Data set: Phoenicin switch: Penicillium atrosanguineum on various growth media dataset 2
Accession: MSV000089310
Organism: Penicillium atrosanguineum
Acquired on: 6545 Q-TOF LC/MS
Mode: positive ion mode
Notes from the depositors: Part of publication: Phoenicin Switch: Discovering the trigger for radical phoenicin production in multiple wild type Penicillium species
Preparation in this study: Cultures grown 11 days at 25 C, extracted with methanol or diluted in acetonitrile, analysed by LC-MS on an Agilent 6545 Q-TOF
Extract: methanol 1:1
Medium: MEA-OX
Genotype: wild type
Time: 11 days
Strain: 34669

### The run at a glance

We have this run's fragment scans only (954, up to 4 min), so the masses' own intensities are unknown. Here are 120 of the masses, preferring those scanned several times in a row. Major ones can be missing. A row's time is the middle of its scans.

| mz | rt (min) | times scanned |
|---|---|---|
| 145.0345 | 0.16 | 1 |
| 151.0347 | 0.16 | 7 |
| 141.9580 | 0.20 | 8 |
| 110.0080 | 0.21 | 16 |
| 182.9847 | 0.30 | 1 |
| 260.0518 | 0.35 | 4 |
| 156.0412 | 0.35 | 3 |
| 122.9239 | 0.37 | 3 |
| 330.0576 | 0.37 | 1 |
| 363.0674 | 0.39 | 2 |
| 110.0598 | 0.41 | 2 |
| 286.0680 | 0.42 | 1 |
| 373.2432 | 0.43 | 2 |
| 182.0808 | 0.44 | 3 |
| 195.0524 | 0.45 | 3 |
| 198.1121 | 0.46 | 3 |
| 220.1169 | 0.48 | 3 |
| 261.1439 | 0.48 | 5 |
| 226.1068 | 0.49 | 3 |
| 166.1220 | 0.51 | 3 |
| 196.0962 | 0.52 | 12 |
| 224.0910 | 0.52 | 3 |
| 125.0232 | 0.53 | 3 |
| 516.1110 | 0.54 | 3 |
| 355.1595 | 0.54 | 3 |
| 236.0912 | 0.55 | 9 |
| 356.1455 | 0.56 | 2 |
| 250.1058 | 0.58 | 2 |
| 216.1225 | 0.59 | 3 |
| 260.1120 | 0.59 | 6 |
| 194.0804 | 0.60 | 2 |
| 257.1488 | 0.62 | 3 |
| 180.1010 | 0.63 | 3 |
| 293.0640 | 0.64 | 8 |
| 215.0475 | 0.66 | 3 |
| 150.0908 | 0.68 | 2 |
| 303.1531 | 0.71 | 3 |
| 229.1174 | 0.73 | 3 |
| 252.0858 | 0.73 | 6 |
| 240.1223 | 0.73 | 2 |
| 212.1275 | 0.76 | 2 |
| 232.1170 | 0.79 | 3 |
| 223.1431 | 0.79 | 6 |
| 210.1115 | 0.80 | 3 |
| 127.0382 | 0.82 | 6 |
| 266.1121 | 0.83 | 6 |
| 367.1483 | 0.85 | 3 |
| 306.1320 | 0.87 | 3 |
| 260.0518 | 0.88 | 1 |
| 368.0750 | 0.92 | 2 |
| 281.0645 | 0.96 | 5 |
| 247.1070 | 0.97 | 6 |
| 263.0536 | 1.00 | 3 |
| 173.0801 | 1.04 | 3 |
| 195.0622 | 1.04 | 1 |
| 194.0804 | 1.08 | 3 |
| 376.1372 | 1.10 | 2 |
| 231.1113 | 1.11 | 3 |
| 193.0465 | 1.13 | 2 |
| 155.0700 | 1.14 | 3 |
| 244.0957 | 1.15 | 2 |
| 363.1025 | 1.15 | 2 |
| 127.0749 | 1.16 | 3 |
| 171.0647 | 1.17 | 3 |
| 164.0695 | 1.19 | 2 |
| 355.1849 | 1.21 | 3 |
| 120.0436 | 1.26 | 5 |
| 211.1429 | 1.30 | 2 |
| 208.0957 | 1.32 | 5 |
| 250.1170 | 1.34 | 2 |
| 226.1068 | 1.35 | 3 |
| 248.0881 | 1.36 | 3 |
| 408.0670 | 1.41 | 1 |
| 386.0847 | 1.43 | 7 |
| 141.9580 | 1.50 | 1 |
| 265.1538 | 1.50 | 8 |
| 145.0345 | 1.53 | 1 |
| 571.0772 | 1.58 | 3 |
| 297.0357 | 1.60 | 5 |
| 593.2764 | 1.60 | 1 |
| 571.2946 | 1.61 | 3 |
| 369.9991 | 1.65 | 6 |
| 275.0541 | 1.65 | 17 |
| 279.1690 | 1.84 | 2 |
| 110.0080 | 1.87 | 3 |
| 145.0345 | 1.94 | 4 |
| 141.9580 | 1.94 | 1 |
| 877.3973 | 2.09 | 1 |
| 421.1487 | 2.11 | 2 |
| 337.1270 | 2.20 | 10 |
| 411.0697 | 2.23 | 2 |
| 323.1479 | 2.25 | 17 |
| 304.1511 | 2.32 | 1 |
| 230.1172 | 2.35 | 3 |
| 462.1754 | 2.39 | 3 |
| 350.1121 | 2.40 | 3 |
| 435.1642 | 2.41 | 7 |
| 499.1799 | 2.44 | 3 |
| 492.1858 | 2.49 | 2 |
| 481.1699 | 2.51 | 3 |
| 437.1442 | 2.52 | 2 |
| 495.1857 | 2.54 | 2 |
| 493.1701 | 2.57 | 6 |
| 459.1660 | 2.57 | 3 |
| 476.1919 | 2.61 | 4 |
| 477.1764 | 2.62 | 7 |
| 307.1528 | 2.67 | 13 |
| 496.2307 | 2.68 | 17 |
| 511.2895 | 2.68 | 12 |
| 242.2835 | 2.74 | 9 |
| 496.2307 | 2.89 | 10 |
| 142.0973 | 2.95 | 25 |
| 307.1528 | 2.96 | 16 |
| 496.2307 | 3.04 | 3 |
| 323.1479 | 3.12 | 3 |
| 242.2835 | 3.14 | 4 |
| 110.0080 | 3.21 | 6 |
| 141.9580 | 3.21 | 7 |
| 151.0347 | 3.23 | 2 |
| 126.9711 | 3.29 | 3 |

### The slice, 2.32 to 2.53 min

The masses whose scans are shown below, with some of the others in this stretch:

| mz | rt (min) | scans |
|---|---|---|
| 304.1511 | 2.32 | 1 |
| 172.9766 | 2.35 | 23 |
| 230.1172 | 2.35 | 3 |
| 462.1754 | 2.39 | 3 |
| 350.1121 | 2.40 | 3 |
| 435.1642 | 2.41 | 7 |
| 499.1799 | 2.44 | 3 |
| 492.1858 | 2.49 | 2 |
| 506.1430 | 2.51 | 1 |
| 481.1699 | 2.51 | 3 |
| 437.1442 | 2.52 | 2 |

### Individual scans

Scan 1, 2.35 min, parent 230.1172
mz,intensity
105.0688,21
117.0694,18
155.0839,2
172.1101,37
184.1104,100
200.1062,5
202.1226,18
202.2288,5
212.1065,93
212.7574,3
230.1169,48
Ion C14H16NO2+, likely [M+H]+ of C14H15NO2; structure open. (p = 0.96).
Fragment ions:
- 105.0688 C8H9+
- 117.0694 C9H9+
- 172.1101 C12H14N+
- 184.1104 C13H14N+
- 200.1062 C13H14NO+
- 202.1226 C13H16NO+
- 212.1065 C14H14NO+
- 230.1169 precursor

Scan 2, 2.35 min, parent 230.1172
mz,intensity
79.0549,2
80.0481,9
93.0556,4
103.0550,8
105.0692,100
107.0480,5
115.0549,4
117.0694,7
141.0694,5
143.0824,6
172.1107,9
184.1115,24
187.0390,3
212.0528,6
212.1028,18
Ion C14H16NO2+, likely [M+H]+ of C14H15NO2; structure open. (p = 0.97).
Fragment ions:
- 80.0481 C5H6N+
- 103.0550 C8H7+
- 105.0692 C8H9+
- 107.0480 C7H7O+
- 117.0694 C9H9+
- 141.0694 C11H9+
- 172.1107 C12H14N+
- 184.1115 C13H14N+

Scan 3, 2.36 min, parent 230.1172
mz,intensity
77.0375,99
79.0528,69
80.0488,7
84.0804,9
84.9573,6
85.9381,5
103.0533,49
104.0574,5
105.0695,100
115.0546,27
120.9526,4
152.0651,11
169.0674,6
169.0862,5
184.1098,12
Ion C14H16NO2+, likely [M+H]+ of C14H15NO2; structure open. (p = 0.81).
Fragment ions:
- 77.0375 C6H5+
- 79.0528 C6H7+
- 80.0488 C5H6N+
- 84.0804 C5H10N+
- 103.0533 C8H7+
- 105.0695 C8H9+
- 115.0546 C9H7+
- 184.1098 C13H14N+

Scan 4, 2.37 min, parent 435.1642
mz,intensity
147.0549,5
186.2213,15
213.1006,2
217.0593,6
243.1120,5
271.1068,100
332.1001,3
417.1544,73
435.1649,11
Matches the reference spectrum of Tryptoquivaline Q. Formula C23H22N4O5, ion [M+H]+, structure CC1(C)NC2N(C1=O)c1ccccc1C2(O)CC(C(=O)O)n1cnc2ccccc2c1=O. (Diazanaphthalenes).
Fragment ions:
- 147.0549 C8H7N2O+ (*n1cnc2ccccc2c1=O)
- 213.1006 C13H13N2O+
- 217.0593 C11H9N2O3+ (*CC(C(=O)O)n1cnc2ccccc2c1=O)
- 243.1120 C14H15N2O2+
- 271.1068 C15H15N2O3+
- 332.1001 C19H14N3O3+
- 417.1544 C23H21N4O4+
- 435.1649 precursor

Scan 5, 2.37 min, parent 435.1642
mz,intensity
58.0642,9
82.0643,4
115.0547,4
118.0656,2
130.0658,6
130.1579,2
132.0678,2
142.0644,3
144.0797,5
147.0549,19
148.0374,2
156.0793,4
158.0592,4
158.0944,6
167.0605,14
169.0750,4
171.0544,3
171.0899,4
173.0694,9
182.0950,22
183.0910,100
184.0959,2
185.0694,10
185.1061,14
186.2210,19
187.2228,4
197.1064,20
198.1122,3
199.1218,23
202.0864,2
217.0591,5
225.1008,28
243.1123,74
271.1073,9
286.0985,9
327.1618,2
[M+H]+, C23H22N4O5, CC1(C)NC2N(C1=O)c1ccccc1C2(O)CC(C(=O)O)n1cnc2ccccc2c1=O, Tryptoquivaline Q [level 2]. (Organoheterocyclic compounds > Diazanaphthalenes).
Fragment ions:
- 58.0642 C3H8N+
- 82.0643 C5H8N+
- 118.0656 C8H8N+
- 130.0658 C9H8N+
- 142.0644 C10H8N+
- 144.0797 C10H10N+
- 147.0549 C8H7N2O+ (*n1cnc2ccccc2c1=O)
- 156.0793 C11H10N+
- 158.0592 C10H8NO+
- 158.0944 C11H12N+
- 167.0605 C11H7N2+
- 169.0750 C11H9N2+
- 171.0544 C10H7N2O+
- 171.0899 C11H11N2+
- 173.0694 C10H9N2O+
- 182.0950 C13H12N+
- 183.0910 C12H11N2+
- 185.0694 C11H9N2O+
- 185.1061 C12H13N2+
- 197.1064 C13H13N2+
- 199.1218 C13H15N2+
- 217.0591 C11H9N2O3+ (*CC(C(=O)O)n1cnc2ccccc2c1=O)
- 225.1008 C14H13N2O+
- 243.1123 C14H15N2O2+
- 271.1073 C15H15N2O3+
- 286.0985 C18H12N3O+

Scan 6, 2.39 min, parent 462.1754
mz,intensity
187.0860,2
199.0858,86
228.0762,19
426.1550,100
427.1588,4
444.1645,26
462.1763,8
Ion C24H24N5O5+, likely [M+H]+ of C24H23N5O5; structure open. (p = 0.98). Class: Diazanaphthalenes.
Fragment ions:
- 199.0858 C12H11N2O+
- 228.0762 C12H10N3O2+
- 426.1550 C24H20N5O3+
- 444.1645 C24H22N5O4+
- 462.1763 precursor
Ranked candidates for C24H23N5O5 [M+H]+:
- 3-hydroxyfumiquinazoline a, CC1NC2N(C1=O)c1ccccc1C2(O)CC1C(=O)NC(C)(O)c2nc3ccccc3c(=O)n21, p=0.18
- none of these, p=0.82

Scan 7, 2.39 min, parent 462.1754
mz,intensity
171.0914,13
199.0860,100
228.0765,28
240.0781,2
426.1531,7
Ion C24H24N5O5+, likely [M+H]+ of C24H23N5O5; structure open. (p = 0.96). Class: Diazanaphthalenes.
Fragment ions:
- 171.0914 C11H11N2+
- 199.0860 C12H11N2O+
- 228.0765 C12H10N3O2+
- 426.1531 C24H20N5O3+
Ranked candidates for C24H23N5O5 [M+H]+:
- 3-hydroxyfumiquinazoline a, CC1NC2N(C1=O)c1ccccc1C2(O)CC1C(=O)NC(C)(O)c2nc3ccccc3c(=O)n21, p=0.17
- none of these, p=0.83

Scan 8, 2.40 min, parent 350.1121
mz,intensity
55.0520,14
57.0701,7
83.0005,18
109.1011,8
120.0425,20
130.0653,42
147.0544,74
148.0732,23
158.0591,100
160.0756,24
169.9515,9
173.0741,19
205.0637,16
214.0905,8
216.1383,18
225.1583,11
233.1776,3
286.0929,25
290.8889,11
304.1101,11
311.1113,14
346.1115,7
Ion C19H16N3O4+, likely [M+H]+ of C19H15N3O4; structure open. A better scan would help confirm this. (p = 0.87).
Fragment ions:
- 120.0425 C7H6NO+
- 130.0653 C9H8N+
- 147.0544 C8H7N2O+
- 158.0591 C10H8NO+
- 160.0756 C10H10NO+
- 205.0637 C15H9O+
- 304.1101 C18H14N3O2+

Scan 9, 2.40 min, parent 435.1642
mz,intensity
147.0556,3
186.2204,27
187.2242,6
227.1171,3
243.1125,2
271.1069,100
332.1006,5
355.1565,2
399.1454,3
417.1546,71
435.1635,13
Level 2: Tryptoquivaline Q | C23H22N4O5 | [M+H]+ | CC1(C)NC2N(C1=O)c1ccccc1C2(O)CC(C(=O)O)n1cnc2ccccc2c1=O. (Organoheterocyclic compounds / Diazanaphthalenes).
Fragment ions:
- 147.0556 C8H7N2O+ (*n1cnc2ccccc2c1=O)
- 227.1171 C14H15N2O+
- 243.1125 C14H15N2O2+
- 271.1069 C15H15N2O3+
- 332.1006 C19H14N3O3+
- 399.1454 C23H19N4O3+
- 417.1546 C23H21N4O4+
- 435.1635 precursor

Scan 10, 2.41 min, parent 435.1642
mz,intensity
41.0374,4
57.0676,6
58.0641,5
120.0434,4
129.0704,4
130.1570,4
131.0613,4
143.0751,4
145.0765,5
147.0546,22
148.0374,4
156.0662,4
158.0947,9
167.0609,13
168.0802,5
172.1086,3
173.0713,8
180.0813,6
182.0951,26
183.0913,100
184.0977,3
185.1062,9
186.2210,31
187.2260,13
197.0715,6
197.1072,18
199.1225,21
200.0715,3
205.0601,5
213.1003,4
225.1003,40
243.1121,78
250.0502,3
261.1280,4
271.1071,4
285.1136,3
Formula C23H22N4O5, ion [M+H]+. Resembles Tryptoquivaline Q (CC1(C)NC2N(C1=O)c1ccccc1C2(O)CC(C(=O)O)n1cnc2ccccc2c1=O) but not peak for peak; possibly an isomer. Compound class: Organoheterocyclic compounds / Diazanaphthalenes.
Fragment ions:
- 58.0641 C3H8N+
- 120.0434 C7H6NO+
- 129.0704 C10H9+
- 131.0613 C8H7N2+
- 145.0765 C9H9N2+
- 147.0546 C8H7N2O+
- 158.0947 C11H12N+
- 167.0609 C11H7N2+
- 168.0802 C12H10N+
- 173.0713 C10H9N2O+
- 180.0813 C13H10N+
- 182.0951 C13H12N+
- 183.0913 C12H11N2+
- 185.1062 C12H13N2+
- 197.0715 C12H9N2O+
- 197.1072 C13H13N2+
- 199.1225 C13H15N2+
- 205.0601 C10H9N2O3+
- 225.1003 C14H13N2O+
- 243.1121 C14H15N2O2+
- 271.1071 C15H15N2O3+

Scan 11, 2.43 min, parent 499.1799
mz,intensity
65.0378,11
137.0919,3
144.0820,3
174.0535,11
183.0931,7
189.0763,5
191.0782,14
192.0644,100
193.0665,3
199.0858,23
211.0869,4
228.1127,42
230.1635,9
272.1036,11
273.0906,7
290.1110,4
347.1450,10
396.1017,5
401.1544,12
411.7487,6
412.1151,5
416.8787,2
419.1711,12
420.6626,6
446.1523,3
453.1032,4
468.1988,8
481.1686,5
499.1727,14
Tentative composition C24H27N4O8+. This ion alone may not settle the call. (p = 0.81).
Fragment ions:
- 65.0378 C5H5+
- 174.0535 C10H8NO2+
- 183.0931 C12H11N2+
- 191.0782 C5H11N4O4+
- 192.0644 C10H10NO3+
- 199.0858 C12H11N2O+
- 228.1127 C13H14N3O+
- 230.1635 C14H20N3+
- 273.0906 C19H13O2+
- 401.1544 C22H25O7+
- 412.1151 C20H18N3O7+
- 481.1686 C24H25N4O7+

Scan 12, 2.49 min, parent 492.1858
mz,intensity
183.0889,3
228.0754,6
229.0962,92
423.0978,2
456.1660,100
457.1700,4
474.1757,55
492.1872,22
Ion C25H26N5O6+, likely [M+H]+ of C25H25N5O6; structure open. (p = 0.94). Class: Diazanaphthalenes.
Fragment ions:
- 228.0754 C12H10N3O2+
- 229.0962 C13H13N2O2+
- 456.1660 C25H22N5O4+
- 474.1757 C25H24N5O5+
- 492.1872 precursor
Ranked candidates for C25H25N5O6 [M+H]+:
- CC1(CO)NC2N(C1=O)c1ccccc1C2(O)CC1C(=O)NC(C)(O)c2nc3ccccc3c(=O)n21 (in silico), p=0.11
- none of these, p=0.89

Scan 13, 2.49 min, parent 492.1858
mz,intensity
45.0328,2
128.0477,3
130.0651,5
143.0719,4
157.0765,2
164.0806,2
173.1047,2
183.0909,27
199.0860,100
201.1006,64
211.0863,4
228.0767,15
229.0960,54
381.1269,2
Ion formula C25H26N5O6+; adduct and structure open. (p = 0.96). Class: Diazanaphthalenes. A better scan would help confirm this.
Fragment ions:
- 130.0651 C9H8N+
- 183.0909 C12H11N2+
- 199.0860 C12H11N2O+
- 201.1006 C12H13N2O+
- 228.0767 C12H10N3O2+
- 229.0960 C13H13N2O2+

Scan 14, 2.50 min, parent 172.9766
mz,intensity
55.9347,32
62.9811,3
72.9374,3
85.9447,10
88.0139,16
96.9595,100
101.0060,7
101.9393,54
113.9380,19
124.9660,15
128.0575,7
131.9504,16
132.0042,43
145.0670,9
Reads as inorganic or metal-containing ion. (p = 0.80)

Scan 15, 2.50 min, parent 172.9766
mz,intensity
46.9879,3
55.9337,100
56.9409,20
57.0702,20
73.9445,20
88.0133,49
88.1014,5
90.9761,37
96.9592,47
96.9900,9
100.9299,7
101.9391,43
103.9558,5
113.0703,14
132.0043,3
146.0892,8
Reads as inorganic or metal-containing ion. (p = 0.80)

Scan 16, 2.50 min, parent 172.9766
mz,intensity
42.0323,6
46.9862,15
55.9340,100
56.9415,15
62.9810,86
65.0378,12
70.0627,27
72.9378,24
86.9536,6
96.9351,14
Reads as inorganic or metal-containing ion. (p = 0.80)

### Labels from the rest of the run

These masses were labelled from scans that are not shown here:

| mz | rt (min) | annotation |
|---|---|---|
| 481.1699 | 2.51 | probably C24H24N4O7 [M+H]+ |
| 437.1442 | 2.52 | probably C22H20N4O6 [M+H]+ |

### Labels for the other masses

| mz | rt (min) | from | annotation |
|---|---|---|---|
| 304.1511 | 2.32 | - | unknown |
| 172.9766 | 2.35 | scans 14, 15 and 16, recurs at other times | probably an inorganic or metal-containing ion (perhaps background, or a peak's tail) |
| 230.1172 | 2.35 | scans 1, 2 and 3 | probably C14H15NO2 [M+H]+ |
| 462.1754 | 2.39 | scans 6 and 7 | probably C24H23N5O5 [M+H]+ |
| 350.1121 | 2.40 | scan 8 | probably C19H15N3O4 [M+H]+ |
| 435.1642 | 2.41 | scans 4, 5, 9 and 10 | putatively Tryptoquivaline Q, C23H22N4O5 [M+H]+ |
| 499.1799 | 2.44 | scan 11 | tentatively C24H27N4O8+ |
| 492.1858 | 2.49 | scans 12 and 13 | probably C25H25N5O6 [M+H]+ |
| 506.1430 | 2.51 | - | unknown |